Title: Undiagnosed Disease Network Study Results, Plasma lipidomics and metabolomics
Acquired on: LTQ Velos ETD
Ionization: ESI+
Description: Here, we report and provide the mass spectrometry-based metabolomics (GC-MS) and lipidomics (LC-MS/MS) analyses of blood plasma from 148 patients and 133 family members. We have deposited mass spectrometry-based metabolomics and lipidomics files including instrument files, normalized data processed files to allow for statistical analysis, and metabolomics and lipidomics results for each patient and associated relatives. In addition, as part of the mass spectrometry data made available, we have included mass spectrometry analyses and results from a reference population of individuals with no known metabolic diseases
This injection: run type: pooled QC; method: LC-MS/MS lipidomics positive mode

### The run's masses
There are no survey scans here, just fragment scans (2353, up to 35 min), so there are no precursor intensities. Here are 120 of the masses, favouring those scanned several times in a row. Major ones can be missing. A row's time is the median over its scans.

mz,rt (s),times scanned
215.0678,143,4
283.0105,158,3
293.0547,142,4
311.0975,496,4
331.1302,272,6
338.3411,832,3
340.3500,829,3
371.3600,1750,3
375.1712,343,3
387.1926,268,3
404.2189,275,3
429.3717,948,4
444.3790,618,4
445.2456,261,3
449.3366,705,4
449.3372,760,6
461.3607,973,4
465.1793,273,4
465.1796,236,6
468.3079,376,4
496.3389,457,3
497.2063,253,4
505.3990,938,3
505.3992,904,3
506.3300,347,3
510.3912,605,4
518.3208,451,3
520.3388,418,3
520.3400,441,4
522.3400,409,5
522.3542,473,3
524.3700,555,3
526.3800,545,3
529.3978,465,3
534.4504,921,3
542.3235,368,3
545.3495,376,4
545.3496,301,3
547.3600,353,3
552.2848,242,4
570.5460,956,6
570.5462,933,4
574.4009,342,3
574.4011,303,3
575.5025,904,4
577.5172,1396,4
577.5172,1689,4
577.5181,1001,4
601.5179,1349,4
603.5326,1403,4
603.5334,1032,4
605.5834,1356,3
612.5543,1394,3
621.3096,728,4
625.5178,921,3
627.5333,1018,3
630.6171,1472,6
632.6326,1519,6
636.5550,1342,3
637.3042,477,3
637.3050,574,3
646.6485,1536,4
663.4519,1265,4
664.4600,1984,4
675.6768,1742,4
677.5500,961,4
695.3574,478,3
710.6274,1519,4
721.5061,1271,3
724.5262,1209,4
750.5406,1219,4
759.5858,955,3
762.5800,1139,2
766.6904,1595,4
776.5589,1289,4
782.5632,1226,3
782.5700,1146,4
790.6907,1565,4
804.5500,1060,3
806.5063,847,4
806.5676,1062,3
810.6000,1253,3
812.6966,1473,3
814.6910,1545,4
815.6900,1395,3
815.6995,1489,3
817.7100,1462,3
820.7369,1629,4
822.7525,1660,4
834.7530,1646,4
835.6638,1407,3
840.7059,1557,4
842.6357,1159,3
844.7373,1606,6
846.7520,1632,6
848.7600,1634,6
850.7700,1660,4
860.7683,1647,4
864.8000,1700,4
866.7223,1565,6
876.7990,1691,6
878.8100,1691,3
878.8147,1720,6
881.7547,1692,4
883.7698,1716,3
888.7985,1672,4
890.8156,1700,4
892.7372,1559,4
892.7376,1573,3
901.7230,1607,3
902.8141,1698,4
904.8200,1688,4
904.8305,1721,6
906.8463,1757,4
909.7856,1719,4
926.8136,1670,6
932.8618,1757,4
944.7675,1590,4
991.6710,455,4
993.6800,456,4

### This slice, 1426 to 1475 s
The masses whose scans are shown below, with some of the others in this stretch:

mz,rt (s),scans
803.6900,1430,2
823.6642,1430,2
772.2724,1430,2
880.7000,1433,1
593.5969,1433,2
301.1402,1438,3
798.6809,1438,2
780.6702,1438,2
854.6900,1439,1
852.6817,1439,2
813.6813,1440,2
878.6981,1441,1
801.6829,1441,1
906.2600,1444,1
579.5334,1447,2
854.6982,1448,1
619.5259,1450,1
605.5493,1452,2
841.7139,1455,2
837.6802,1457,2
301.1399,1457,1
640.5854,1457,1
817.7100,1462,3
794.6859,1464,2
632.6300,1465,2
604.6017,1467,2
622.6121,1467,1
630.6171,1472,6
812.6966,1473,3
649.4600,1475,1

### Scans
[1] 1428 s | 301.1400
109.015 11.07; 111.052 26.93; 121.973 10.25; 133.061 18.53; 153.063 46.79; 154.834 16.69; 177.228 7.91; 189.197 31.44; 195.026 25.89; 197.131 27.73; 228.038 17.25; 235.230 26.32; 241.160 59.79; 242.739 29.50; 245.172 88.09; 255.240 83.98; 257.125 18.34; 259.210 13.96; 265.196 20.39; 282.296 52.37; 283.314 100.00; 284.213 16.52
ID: Composition C16H22NaO4+; not identified further. This ion alone may not settle the call.

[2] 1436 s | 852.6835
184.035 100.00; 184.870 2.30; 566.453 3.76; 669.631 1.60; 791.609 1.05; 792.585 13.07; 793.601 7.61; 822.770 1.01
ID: Tentative composition C50H95NO7P+. A better scan would help confirm this.

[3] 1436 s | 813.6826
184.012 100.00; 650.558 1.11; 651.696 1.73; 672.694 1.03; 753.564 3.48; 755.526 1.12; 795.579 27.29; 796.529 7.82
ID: Tentative composition C47H94N2O6P+.

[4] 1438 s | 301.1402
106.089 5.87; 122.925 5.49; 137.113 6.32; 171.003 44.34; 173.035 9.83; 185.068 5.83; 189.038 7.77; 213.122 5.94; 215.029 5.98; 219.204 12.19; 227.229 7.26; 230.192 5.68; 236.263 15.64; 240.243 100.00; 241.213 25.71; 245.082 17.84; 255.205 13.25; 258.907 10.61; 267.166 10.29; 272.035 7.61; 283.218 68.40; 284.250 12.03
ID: Tentative composition C16H22NaO4+.

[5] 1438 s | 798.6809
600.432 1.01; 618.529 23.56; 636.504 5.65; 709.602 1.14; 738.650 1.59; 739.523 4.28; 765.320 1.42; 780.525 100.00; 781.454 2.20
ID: Composition C47H92NO8+; not identified further. A better scan would help confirm this.

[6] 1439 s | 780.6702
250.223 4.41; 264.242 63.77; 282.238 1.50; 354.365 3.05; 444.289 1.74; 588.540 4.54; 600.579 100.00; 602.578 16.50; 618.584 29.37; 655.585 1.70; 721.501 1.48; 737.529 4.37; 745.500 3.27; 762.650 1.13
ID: Composition C47H90NO7+; not identified further. A better scan would help confirm this.

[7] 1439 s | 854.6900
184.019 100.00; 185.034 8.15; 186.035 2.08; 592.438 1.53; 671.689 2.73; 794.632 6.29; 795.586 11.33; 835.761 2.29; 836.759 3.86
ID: Tentative composition C50H95NO7P+. What was isolated is the M+2 isotope of that ion.

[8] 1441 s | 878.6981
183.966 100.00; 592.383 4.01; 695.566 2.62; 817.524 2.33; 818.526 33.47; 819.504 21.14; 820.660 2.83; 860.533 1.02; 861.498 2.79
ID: Tentative composition C52H97NO7P+. A better scan would help confirm this. Much of the strong signal is not assigned to this ion.

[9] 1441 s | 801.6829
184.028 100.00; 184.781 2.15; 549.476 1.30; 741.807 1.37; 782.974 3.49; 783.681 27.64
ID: Tentatively the lipid PE-Cer 44:1;O2 (C46H93N2O6P, [M+H]+). Confidence 0.59.
Peak assignments: 184.028 C8H9O3P+•

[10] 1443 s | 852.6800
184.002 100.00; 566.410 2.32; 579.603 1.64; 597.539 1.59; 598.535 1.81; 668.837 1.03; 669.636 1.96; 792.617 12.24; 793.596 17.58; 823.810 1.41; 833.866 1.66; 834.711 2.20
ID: Tentative composition C50H95NO7P+. A better scan would help confirm this.

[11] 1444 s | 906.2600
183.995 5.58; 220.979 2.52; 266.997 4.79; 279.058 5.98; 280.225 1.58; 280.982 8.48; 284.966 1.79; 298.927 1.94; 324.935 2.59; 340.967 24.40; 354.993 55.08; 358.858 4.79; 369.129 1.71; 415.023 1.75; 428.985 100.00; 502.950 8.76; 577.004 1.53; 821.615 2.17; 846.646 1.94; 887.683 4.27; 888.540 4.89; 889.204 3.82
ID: Reads as siloxane background ion. A better scan would help confirm this. Confidence 0.93.

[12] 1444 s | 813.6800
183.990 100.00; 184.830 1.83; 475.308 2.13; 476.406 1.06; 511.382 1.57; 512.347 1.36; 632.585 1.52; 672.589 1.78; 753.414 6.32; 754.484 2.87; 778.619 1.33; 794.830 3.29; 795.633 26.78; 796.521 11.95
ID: Tentative composition C47H94N2O6P+. A better scan would help confirm this.

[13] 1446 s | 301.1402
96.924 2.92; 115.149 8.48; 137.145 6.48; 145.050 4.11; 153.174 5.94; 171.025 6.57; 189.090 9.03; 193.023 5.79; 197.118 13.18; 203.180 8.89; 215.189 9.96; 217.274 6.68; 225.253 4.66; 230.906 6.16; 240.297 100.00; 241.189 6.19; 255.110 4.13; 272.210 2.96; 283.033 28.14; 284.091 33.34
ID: Composition C16H22NaO4+; not identified further. This ion alone may not settle the call.

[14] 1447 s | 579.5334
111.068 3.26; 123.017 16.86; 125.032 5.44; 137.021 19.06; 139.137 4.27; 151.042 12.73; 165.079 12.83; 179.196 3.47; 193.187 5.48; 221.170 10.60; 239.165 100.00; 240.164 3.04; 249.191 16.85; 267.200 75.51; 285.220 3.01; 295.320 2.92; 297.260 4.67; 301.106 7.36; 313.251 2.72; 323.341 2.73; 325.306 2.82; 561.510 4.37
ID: Composition C37H71O4+; not identified further. A better scan would help confirm this.

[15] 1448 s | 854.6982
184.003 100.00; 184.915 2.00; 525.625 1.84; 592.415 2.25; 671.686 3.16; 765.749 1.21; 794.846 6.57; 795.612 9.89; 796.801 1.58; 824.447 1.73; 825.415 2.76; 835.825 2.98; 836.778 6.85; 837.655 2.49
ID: Tentative composition C50H97NO7P+. A better scan would help confirm this.

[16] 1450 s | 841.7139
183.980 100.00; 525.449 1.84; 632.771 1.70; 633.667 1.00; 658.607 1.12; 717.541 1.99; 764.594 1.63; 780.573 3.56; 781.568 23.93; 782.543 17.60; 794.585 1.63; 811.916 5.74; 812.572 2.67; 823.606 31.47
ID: Tentative composition C49H98N2O6P+. A better scan would help confirm this.

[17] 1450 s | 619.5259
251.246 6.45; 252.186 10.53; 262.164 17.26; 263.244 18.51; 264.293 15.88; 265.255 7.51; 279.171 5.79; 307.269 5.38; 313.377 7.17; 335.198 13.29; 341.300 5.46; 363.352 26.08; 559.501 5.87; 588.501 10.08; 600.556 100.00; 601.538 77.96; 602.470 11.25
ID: Tentative composition C37H72NaO5+. This ion alone may not settle the call.

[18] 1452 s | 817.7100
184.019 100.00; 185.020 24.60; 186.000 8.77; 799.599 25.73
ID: Tentative composition C47H98N2O6P+. A better scan would help confirm this.

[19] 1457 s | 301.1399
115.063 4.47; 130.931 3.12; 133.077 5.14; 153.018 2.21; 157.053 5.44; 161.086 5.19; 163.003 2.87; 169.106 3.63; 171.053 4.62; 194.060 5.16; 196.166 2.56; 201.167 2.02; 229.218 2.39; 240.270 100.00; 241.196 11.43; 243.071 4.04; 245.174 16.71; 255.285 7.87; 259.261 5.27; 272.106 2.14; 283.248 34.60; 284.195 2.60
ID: Composition C16H22NaO4+; not identified further. This ion alone may not settle the call.

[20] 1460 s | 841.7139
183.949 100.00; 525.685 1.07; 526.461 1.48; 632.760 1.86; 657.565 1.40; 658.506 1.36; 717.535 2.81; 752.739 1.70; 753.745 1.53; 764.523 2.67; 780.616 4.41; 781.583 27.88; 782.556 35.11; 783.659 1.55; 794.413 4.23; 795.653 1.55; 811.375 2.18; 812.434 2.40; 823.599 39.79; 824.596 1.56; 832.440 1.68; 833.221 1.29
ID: Tentative composition C49H98N2O6P+. A better scan would help confirm this. Much of the strong signal is not assigned to this ion.

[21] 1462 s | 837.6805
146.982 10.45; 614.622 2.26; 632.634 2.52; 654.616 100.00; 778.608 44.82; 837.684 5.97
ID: Probably SM 42:1;O2, C47H95N2O6P, as [M+Na]+. Confidence 0.83.
Peak assignments: 837.684 C47H95N2NaO6P+ (precursor); 778.608 C44H86NNaO6P+ loss of C3H9N; 146.982 C2H5NaO4P+

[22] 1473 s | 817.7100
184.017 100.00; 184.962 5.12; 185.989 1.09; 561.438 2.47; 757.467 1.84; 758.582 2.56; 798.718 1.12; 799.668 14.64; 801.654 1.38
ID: Tentative composition C47H98N2O6P+. A better scan would help confirm this.

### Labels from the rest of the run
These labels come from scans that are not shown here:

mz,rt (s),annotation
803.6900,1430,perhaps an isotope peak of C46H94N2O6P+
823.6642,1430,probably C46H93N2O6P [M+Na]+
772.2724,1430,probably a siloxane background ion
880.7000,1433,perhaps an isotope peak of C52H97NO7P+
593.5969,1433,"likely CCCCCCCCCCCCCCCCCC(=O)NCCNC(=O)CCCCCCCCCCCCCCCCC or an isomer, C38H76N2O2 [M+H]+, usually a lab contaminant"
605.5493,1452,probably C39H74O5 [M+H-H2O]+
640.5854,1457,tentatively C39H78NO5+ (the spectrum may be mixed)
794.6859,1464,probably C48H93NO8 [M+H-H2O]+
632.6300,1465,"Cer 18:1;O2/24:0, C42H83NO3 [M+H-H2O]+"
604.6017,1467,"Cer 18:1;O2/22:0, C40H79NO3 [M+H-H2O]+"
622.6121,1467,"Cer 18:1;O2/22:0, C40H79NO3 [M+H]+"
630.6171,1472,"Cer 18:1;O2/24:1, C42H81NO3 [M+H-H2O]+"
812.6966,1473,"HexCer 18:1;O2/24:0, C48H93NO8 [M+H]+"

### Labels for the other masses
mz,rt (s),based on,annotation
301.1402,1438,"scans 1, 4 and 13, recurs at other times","probably C16H22NaO4+ (perhaps background, or a peak's tail)"
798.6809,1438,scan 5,probably C47H92NO8+
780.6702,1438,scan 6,probably C47H90NO7+
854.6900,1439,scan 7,perhaps an isotope peak of C50H95NO7P+
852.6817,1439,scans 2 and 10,tentatively C50H95NO7P+
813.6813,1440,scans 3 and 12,tentatively C47H94N2O6P+
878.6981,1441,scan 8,tentatively C52H97NO7P+ (the spectrum may be mixed)
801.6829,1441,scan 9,"tentatively PE-Cer 44:1;O2, C46H93N2O6P [M+H]+"
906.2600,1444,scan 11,probably a siloxane background ion
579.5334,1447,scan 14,probably C37H71O4+
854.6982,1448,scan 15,tentatively C50H97NO7P+
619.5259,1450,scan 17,tentatively C37H72NaO5+
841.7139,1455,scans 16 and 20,tentatively C49H98N2O6P+
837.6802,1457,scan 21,"likely SM 42:1;O2, C47H95N2O6P [M+Na]+"
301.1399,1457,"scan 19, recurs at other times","probably C16H22NaO4+ (perhaps background, or a peak's tail)"
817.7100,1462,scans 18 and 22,tentatively C47H98N2O6P+
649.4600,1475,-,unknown